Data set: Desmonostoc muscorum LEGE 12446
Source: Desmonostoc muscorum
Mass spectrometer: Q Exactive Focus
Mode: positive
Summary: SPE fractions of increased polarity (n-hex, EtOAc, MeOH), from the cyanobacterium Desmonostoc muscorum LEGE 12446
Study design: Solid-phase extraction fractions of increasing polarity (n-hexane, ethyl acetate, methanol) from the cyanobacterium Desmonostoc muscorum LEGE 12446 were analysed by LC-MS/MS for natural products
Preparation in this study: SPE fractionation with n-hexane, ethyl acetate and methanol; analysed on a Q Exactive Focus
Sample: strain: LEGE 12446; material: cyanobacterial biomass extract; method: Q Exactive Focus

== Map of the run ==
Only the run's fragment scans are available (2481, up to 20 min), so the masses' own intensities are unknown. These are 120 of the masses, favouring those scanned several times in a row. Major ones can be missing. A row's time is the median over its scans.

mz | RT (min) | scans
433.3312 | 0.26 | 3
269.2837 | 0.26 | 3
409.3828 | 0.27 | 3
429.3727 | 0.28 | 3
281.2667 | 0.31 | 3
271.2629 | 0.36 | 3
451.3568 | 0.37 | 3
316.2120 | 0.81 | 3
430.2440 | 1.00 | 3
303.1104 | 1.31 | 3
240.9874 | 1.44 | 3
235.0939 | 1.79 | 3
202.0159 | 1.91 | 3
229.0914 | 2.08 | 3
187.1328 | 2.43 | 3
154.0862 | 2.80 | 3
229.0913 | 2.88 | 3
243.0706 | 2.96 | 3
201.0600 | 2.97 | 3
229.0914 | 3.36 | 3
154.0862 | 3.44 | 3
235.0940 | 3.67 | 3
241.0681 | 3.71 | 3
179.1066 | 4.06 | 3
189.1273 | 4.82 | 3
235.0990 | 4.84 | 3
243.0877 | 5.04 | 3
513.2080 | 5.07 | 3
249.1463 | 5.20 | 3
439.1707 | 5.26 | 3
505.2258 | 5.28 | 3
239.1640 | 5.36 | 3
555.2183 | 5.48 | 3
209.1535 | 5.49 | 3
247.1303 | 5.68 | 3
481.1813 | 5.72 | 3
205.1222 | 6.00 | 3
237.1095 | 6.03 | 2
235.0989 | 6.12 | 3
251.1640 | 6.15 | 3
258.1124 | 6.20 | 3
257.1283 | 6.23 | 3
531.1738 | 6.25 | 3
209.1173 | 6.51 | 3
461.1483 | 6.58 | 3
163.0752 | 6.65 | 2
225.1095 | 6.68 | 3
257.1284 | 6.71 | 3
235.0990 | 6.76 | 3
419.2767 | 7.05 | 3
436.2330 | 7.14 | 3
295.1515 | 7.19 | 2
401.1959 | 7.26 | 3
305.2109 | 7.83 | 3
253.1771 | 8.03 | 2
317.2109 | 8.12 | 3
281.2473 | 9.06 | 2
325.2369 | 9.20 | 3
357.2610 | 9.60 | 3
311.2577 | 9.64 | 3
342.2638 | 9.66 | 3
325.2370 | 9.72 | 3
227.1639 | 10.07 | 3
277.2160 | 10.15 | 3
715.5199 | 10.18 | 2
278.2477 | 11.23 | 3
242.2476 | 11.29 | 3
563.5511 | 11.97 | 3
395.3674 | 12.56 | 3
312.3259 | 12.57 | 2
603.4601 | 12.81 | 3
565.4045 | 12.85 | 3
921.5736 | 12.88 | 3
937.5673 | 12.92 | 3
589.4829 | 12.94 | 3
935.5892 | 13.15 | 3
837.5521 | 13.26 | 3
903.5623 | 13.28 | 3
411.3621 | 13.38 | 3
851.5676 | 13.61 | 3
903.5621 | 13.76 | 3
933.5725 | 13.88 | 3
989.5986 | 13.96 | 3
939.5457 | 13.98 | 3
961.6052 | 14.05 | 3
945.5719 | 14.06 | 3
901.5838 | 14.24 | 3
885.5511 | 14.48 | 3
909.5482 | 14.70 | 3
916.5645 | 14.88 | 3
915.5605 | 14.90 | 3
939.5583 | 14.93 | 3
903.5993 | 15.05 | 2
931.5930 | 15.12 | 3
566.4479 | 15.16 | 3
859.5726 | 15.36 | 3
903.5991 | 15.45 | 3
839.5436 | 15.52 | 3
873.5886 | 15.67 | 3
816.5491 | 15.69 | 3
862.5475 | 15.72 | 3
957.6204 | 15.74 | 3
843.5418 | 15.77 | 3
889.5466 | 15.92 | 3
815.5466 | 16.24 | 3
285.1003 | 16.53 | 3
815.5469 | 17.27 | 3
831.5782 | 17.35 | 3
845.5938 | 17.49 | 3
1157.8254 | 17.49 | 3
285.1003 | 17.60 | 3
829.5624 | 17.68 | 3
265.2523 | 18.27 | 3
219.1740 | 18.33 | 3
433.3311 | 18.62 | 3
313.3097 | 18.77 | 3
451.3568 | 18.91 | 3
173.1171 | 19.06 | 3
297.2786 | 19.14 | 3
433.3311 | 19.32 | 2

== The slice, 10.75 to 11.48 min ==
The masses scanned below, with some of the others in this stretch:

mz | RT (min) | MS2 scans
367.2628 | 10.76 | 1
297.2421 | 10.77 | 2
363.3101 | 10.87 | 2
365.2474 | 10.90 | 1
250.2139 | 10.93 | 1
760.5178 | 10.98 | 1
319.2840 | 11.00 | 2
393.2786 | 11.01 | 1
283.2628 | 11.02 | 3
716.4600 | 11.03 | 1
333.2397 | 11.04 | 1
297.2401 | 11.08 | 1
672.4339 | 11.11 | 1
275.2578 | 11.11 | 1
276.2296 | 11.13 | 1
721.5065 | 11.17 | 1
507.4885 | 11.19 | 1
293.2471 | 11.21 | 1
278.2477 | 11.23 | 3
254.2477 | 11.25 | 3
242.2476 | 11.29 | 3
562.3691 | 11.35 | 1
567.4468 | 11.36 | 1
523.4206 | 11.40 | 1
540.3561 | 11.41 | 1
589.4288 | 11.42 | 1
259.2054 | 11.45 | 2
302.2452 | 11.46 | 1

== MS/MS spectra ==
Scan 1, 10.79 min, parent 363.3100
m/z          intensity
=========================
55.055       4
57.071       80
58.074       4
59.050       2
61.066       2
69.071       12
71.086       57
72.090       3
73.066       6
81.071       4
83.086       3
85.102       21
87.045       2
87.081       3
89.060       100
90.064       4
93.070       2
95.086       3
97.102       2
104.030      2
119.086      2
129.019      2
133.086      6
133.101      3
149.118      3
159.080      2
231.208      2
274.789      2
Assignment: [M+H]+ of C20H42O5; probably 3,6,9,12-Tetraoxatetracosan-1-ol, CCCCCCCCCCCCOCCOCCOCCOCCO or a near isomer.
Assigned peaks: 55.055: C4H7+ | 57.071: C4H9+ | 69.071: C5H9+ | 71.086: C5H11+ | 73.066: C4H9O+ | 81.071: C6H9+ | 85.102: C6H13+

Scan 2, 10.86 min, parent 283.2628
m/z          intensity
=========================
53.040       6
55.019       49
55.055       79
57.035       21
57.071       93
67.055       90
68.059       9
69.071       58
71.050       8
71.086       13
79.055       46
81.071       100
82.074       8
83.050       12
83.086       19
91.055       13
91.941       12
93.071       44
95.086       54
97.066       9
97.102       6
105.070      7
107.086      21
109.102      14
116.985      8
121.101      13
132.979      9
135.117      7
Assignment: Composition C18H35O2+; not identified further.
Assigned peaks: 53.040: C4H5+ | 55.019: C3H3O+ | 55.055: C4H7+ | 57.035: C3H5O+ | 57.071: C4H9+ | 67.055: C5H7+ | 69.071: C5H9+ | 71.050: C4H7O+ | 71.086: C5H11+ | 79.055: C6H7+ | 81.071: C6H9+ | 83.050: C5H7O+ | 83.086: C6H11+ | 91.055: C7H7+ | 93.071: C7H9+ | 95.086: C7H11+ | 97.066: C6H9O+ | 97.102: C7H13+ | 105.070: C8H9+ | 107.086: C8H11+ | 109.102: C8H13+ | 121.101: C9H13+ | 135.117: C10H15+

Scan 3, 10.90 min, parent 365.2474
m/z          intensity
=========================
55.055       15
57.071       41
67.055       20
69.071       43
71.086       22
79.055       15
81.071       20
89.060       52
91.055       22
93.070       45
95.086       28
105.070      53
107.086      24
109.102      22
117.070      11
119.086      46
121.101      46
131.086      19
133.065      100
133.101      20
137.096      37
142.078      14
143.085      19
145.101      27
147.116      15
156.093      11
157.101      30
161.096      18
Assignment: Likely formula C25H32O2 ([M+H]+, ion C25H33O2+).
Structure candidates for C25H32O2 [M+H]+, most likely first: 9% CC(C=O)=CC=CC=C(C)C=CC=C(C)C=CC1=C(C)C(=O)CCC1(C)C (in silico) | 4% CC(C=CC1=C(O)CCCC1(C)C)=CC=CC(C)=Cc1ccc(O)c(C)c1 | 87% something else
Assigned peaks: 55.055: C4H7+ | 57.071: C4H9+ | 67.055: C5H7+ | 69.071: C5H9+ | 71.086: C5H11+ | 79.055: C6H7+ | 81.071: C6H9+ | 91.055: C7H7+ | 93.070: C7H9+ | 95.086: C7H11+ | 105.070: C8H9+ | 107.086: C8H11+ | 109.102: C8H13+ | 117.070: C9H9+ | 119.086: C9H11+ | 121.101: C9H13+ | 131.086: C10H11+ | 133.065: C9H9O+ | 133.101: C10H13+ | 137.096: C9H13O+ | 157.101: C12H13+

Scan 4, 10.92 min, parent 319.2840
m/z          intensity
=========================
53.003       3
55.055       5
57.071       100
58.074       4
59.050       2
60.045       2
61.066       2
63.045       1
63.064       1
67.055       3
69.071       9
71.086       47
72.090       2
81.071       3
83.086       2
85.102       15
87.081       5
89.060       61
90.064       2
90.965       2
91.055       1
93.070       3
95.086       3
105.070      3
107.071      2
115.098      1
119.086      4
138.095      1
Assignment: Putatively Triethylene Glycol Monododecyl Ether (C18H38O4, [M+H]+): CCCCCCCCCCCCOCCOCCOCCO The spectrum does not place double bonds or branches.
Assigned peaks: 57.071: C4H9+ | 69.071: C5H9+ | 71.086: C5H11+ | 85.102: C6H13+

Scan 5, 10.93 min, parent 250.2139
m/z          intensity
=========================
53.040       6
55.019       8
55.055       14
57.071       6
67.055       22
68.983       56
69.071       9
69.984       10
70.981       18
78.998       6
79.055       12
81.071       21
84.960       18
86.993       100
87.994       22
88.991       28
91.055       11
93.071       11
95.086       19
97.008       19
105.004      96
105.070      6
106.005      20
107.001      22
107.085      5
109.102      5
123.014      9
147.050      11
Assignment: Composition C14H29NNaO+; not identified further. This ion alone may not settle the call. Much of the strong signal is not assigned to this ion.

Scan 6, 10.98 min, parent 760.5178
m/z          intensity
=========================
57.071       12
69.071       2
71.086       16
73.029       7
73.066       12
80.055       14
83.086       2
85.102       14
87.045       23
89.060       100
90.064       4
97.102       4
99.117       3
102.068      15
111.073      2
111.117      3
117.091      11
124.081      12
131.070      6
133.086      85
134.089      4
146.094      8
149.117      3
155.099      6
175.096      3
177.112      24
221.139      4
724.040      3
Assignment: Fragments with one fitting formula: 146.094 C5H12N3O2+, 117.091 C6H13O2+, 89.060 C4H9O2+, 87.045 C4H7O2+, 85.102 C6H13+, 73.066 C4H9O+, 73.029 C3H5O2+, 71.086 C5H11+.

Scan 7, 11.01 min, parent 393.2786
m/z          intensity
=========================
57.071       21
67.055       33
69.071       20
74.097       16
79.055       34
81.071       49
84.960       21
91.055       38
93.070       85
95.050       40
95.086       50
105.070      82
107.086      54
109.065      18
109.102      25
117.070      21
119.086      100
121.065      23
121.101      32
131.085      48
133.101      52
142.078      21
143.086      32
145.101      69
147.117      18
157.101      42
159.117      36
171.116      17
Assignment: Likely formula C27H36O2 ([M+H]+, ion C27H37O2+).
Structure candidates for C27H36O2 [M+H]+, most likely first: 37% 3-hydroxy-10'-apo-alpha-carotenal, CC(C=CC=O)=CC=CC=C(C)C=CC=C(C)C=CC1C(C)=CC(O)CC1(C)C | 63% something else
Assigned peaks: 57.071: C4H9+ | 67.055: C5H7+ | 69.071: C5H9+ | 79.055: C6H7+ | 81.071: C6H9+ | 91.055: C7H7+ | 93.070: C7H9+ | 95.050: C6H7O+ | 95.086: C7H11+ | 105.070: C8H9+ | 107.086: C8H11+ | 109.065: C7H9O+ | 109.102: C8H13+ | 117.070: C9H9+ | 119.086: C9H11+ | 121.065: C8H9O+ | 121.101: C9H13+ | 131.085: C10H11+ | 133.101: C10H13+ | 143.086: C11H11+ | 147.117: C11H15+ | 159.117: C12H15+

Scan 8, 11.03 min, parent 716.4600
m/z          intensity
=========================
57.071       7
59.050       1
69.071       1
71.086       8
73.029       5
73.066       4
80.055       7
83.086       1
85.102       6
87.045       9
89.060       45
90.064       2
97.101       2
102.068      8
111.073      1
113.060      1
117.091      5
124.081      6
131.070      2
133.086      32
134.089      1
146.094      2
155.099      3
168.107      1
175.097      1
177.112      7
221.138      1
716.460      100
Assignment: Fragments with one fitting formula: 89.060 C4H9O2+, 87.045 C4H7O2+, 85.102 C6H13+, 73.066 C4H9O+, 73.029 C3H5O2+, 71.086 C5H11+.

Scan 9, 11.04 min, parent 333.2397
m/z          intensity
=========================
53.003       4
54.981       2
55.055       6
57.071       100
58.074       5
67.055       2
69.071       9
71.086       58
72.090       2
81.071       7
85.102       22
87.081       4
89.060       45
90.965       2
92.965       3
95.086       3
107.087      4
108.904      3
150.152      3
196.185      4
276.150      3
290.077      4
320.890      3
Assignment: Fragments with one fitting formula: 89.060 C4H9O2+, 85.102 C6H13+, 81.071 C6H9+, 71.086 C5H11+, 69.071 C5H9+.

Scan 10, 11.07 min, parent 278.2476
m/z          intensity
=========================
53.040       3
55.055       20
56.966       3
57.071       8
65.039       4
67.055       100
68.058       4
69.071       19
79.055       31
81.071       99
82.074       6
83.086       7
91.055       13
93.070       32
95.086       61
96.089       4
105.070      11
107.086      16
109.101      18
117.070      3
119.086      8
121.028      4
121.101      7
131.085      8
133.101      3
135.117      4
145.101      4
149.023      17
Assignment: Composition C18H32NO+; not identified further.
Assigned peaks: 55.055: C4H7+ | 57.071: C4H9+ | 67.055: C5H7+ | 69.071: C5H9+ | 79.055: C6H7+ | 81.071: C6H9+ | 83.086: C6H11+ | 91.055: C7H7+ | 93.070: C7H9+ | 95.086: C7H11+ | 105.070: C8H9+ | 107.086: C8H11+ | 109.101: C8H13+ | 119.086: C9H11+ | 121.101: C9H13+ | 131.085: C10H11+

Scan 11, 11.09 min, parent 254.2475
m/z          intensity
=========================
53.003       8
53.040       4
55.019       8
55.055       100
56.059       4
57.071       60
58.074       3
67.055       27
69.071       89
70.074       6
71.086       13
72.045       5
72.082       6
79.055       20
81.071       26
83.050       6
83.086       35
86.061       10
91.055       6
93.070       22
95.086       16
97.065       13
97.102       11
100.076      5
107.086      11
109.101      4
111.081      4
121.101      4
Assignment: Composition C16H32NO+; not identified further.
Assigned peaks: 53.003: C3HO+ | 53.040: C4H5+ | 55.019: C3H3O+ | 55.055: C4H7+ | 57.071: C4H9+ | 67.055: C5H7+ | 69.071: C5H9+ | 71.086: C5H11+ | 72.045: C3H6NO+ | 72.082: C4H10N+ | 79.055: C6H7+ | 81.071: C6H9+ | 83.050: C5H7O+ | 83.086: C6H11+ | 86.061: C4H8NO+ | 91.055: C7H7+ | 93.070: C7H9+ | 95.086: C7H11+ | 97.065: C6H9O+ | 97.102: C7H13+ | 100.076: C5H10NO+ | 107.086: C8H11+ | 109.101: C8H13+ | 111.081: C7H11O+ | 121.101: C9H13+

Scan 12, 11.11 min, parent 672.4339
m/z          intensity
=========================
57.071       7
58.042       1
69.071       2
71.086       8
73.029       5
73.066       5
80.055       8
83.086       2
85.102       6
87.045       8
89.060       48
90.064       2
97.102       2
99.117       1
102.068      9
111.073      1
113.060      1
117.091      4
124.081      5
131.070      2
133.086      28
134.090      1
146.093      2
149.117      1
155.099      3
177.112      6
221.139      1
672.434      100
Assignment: Fragments with one fitting formula: 89.060 C4H9O2+, 87.045 C4H7O2+, 85.102 C6H13+, 73.066 C4H9O+, 73.029 C3H5O2+, 71.086 C5H11+.

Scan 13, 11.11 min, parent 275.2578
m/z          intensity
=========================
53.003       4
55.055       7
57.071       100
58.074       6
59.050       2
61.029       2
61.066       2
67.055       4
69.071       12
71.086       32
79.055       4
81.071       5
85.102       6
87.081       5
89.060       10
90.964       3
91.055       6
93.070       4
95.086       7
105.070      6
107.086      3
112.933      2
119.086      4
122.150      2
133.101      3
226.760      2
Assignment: Likely formula C16H34O3 ([M+H]+, ion C16H35O3+).
Assigned peaks: 55.055: C4H7+ | 57.071: C4H9+ | 69.071: C5H9+ | 71.086: C5H11+ | 81.071: C6H9+ | 85.102: C6H13+ | 87.081: C5H11O+ | 95.086: C7H11+

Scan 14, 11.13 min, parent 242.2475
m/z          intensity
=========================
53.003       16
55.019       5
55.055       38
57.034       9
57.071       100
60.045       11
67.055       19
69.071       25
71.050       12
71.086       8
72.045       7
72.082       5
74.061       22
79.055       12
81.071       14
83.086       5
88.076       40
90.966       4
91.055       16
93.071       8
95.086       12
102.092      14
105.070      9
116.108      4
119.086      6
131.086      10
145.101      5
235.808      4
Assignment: Tentative composition C15H32NO+. The call may need more than this one scan.
Structure candidates for C15H31NO [M+H]+, most likely first: 22% 2-aminopentadec-4-en-1-ol, CCCCCCCCCCC=CCC(N)CO | 78% something else
Assigned peaks: 55.019: C3H3O+ | 55.055: C4H7+ | 57.034: C3H5O+ | 57.071: C4H9+ | 60.045: C2H6NO+ | 67.055: C5H7+ | 69.071: C5H9+ | 71.050: C4H7O+ | 71.086: C5H11+ | 72.045: C3H6NO+ | 72.082: C4H10N+ | 74.061: C3H8NO+ | 79.055: C6H7+ | 81.071: C6H9+ | 83.086: C6H11+ | 88.076: C4H10NO+ | 93.071: C7H9+ | 95.086: C7H11+ | 102.092: C5H12NO+ | 116.108: C6H14NO+

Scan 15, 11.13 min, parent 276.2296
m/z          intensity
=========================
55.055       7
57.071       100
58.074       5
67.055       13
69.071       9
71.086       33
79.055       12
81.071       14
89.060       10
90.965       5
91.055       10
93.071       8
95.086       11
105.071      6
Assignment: A weak lead: FA 16:1 amide, C16H31NO, [M+Na]+. This ion alone may not settle the call.
Assigned peaks: 55.055: C4H7+ | 57.071: C4H9+ | 67.055: C5H7+ | 69.071: C5H9+ | 71.086: C5H11+ | 79.055: C6H7+ | 81.071: C6H9+ | 91.055: C7H7+ | 93.071: C7H9+ | 95.086: C7H11+ | 105.071: C8H9+

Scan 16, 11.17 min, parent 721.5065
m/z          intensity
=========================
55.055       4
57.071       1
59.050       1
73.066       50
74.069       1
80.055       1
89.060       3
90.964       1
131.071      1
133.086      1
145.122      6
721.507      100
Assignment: Fragments with one fitting formula: 89.060 C4H9O2+, 73.066 C4H9O+.

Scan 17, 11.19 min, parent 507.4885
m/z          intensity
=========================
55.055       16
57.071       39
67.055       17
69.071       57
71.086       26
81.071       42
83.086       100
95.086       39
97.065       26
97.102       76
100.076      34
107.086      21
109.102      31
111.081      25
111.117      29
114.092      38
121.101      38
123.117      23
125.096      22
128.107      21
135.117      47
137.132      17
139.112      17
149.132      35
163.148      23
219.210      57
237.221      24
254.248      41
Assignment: Elutes with scan 15, and together they fit one molecule, C16H31NO, as [M+Na]+ there and [2M+H]+ here. That would make the ion C32H63N2O2+.
Assigned peaks: 55.055: C4H7+ | 57.071: C4H9+ | 67.055: C5H7+ | 69.071: C5H9+ | 71.086: C5H11+ | 81.071: C6H9+ | 83.086: C6H11+ | 95.086: C7H11+ | 97.065: C6H9O+ | 97.102: C7H13+ | 100.076: C5H10NO+ | 107.086: C8H11+ | 109.102: C8H13+ | 111.081: C7H11O+ | 111.117: C8H15+ | 114.092: C6H12NO+ | 121.101: C9H13+ | 123.117: C9H15+ | 125.096: C8H13O+ | 128.107: C7H14NO+ | 135.117: C10H15+ | 149.132: C11H17+

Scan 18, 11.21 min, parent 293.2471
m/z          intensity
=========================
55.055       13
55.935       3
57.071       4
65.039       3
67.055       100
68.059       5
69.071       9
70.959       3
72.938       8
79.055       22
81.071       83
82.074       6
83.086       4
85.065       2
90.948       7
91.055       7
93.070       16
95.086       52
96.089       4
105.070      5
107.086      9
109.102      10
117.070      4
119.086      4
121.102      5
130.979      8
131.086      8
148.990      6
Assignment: Likely formula C19H32O2 ([M+H]+, ion C19H33O2+). Likely class: Fatty Acyls.
Assigned peaks: 55.055: C4H7+ | 67.055: C5H7+ | 69.071: C5H9+ | 79.055: C6H7+ | 81.071: C6H9+ | 83.086: C6H11+ | 91.055: C7H7+ | 93.070: C7H9+ | 95.086: C7H11+ | 105.070: C8H9+ | 107.086: C8H11+ | 109.102: C8H13+ | 121.102: C9H13+ | 131.086: C10H11+

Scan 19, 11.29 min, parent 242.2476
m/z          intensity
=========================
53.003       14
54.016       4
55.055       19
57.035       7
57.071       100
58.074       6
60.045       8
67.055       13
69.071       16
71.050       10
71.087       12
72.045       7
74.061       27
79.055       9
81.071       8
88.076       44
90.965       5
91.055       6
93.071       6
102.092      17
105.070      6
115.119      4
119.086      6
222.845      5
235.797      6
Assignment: [M+H]+ of C15H31NO; a weak lead is Pentadecanamide, CCCCCCCCCCCCCCC(N)=O or something close to it. Likely class: Fatty Acyls.
Structure candidates for C15H31NO [M+H]+, most likely first: 27% Pentadecanamide, CCCCCCCCCCCCCCC(N)=O | 73% something else
Assigned peaks: 55.055: C4H7+ | 57.035: C3H5O+ | 57.071: C4H9+ | 60.045: C2H6NO+ | 67.055: C5H7+ | 69.071: C5H9+ | 71.050: C4H7O+ | 71.087: C5H11+ | 72.045: C3H6NO+ | 74.061: C3H8NO+ | 79.055: C6H7+ | 81.071: C6H9+ | 88.076: C4H10NO+ | 93.071: C7H9+ | 102.092: C5H12NO+

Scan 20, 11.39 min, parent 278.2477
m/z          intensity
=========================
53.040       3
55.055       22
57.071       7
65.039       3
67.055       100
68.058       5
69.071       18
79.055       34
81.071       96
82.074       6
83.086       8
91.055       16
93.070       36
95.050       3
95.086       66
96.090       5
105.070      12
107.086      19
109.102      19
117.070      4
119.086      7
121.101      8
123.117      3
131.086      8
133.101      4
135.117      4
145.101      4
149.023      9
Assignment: Composition C18H32NO+; not identified further.
Assigned peaks: 55.055: C4H7+ | 57.071: C4H9+ | 67.055: C5H7+ | 69.071: C5H9+ | 79.055: C6H7+ | 81.071: C6H9+ | 83.086: C6H11+ | 91.055: C7H7+ | 93.070: C7H9+ | 95.086: C7H11+ | 105.070: C8H9+ | 107.086: C8H11+ | 109.102: C8H13+ | 117.070: C9H9+ | 119.086: C9H11+ | 121.101: C9H13+ | 131.086: C10H11+

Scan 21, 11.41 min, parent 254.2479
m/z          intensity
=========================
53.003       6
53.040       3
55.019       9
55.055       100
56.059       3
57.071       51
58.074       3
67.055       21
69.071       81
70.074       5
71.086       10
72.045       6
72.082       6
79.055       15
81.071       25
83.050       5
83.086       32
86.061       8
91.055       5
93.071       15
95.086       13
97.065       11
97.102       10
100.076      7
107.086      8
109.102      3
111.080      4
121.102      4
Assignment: Composition C16H32NO+; not identified further.
Assigned peaks: 53.003: C3HO+ | 55.019: C3H3O+ | 55.055: C4H7+ | 57.071: C4H9+ | 67.055: C5H7+ | 69.071: C5H9+ | 71.086: C5H11+ | 72.045: C3H6NO+ | 72.082: C4H10N+ | 79.055: C6H7+ | 81.071: C6H9+ | 83.050: C5H7O+ | 83.086: C6H11+ | 86.061: C4H8NO+ | 91.055: C7H7+ | 93.071: C7H9+ | 95.086: C7H11+ | 97.065: C6H9O+ | 97.102: C7H13+ | 100.076: C5H10NO+ | 107.086: C8H11+ | 121.102: C9H13+

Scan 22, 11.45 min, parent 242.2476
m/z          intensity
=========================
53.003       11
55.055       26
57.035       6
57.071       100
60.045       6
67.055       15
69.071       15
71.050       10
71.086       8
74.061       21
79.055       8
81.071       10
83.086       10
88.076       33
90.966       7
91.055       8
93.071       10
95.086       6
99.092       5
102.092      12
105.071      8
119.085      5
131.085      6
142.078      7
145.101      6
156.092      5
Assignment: [M+H]+ of C15H31NO; a weak lead is Pentadecanamide, CCCCCCCCCCCCCCC(N)=O or something close to it.
Structure candidates for C15H31NO [M+H]+, most likely first: 27% Pentadecanamide, CCCCCCCCCCCCCCC(N)=O | 73% something else
Assigned peaks: 55.055: C4H7+ | 57.035: C3H5O+ | 57.071: C4H9+ | 60.045: C2H6NO+ | 67.055: C5H7+ | 69.071: C5H9+ | 71.050: C4H7O+ | 71.086: C5H11+ | 74.061: C3H8NO+ | 79.055: C6H7+ | 81.071: C6H9+ | 83.086: C6H11+ | 88.076: C4H10NO+ | 93.071: C7H9+ | 95.086: C7H11+ | 102.092: C5H12NO+

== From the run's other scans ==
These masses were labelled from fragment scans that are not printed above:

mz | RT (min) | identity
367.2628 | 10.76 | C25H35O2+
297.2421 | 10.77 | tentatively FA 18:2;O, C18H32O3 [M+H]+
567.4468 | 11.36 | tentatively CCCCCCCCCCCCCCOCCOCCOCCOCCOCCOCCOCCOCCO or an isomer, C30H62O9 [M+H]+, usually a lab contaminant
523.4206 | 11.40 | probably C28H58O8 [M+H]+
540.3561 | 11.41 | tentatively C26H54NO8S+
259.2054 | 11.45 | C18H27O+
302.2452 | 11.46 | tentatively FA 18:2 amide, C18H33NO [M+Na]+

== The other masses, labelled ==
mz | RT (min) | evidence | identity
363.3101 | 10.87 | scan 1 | likely 3,6,9,12-Tetraoxatetracosan-1-ol or an isomer, C20H42O5 [M+H]+, usually a lab contaminant
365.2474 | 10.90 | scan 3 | probably C25H32O2 [M+H]+
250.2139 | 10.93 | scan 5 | probably C14H29NNaO+ (the spectrum may be mixed)
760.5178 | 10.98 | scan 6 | unlabelled
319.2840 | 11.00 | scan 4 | putatively Triethylene Glycol Monododecyl Ether or an isomer, C18H38O4 [M+H]+, usually a lab contaminant
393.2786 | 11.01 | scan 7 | probably C27H36O2 [M+H]+
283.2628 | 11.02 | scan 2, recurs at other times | C18H35O2+ (perhaps background, or a peak's tail)
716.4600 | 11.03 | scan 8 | unlabelled
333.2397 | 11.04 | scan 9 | unlabelled
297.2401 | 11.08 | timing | probably [M+Na]+ of the molecule that gives 275.2578 (C16H34O3), in a PEG-type series, so probably a contaminant
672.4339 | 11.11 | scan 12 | unlabelled
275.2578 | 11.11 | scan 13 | probably C16H34O3 [M+H]+, in a PEG-type series, so probably a contaminant
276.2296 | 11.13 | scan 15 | tentatively FA 16:1 amide, C16H31NO [M+Na]+, usually a lab contaminant
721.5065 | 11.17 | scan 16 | unlabelled
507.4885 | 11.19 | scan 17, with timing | probably [2M+H]+ of the molecule that gives 276.2296 (tentatively FA 16:1 amide), usually a lab contaminant
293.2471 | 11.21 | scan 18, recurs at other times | probably C19H32O2 [M+H]+ (perhaps background, or a peak's tail)
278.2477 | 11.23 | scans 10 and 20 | C18H32NO+
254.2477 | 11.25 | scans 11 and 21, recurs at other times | C16H32NO+ (perhaps background, or a peak's tail)
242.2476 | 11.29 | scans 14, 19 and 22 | tentatively Pentadecanamide or an isomer, C15H31NO [M+H]+
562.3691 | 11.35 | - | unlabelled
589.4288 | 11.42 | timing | probably [M+Na]+ of the molecule that gives 567.4468 (tentatively CCCCCCCCCCCCCCOCCOCCOCCOCCOCCOCCOCCOCCO or an isomer), usually a lab contaminant

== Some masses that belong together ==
- At 11.11 min, 2 masses probably come from one molecule, C16H34O3, in a PEG-type series, so probably a contaminant: 275.2578 [M+H]+ and 297.2401 [M+Na]+.
- At 11.13 min, 2 masses probably come from one molecule, tentatively FA 16:1 amide (C16H31NO), usually a lab contaminant: 276.2296 [M+Na]+ and 507.4885 [2M+H]+.
- At 11.36 min, 2 masses probably come from one molecule, tentatively CCCCCCCCCCCCCCOCCOCCOCCOCCOCCOCCOCCOCCO or an isomer (C30H62O9), usually a lab contaminant: 567.4468 [M+H]+ and 589.4288 [M+Na]+.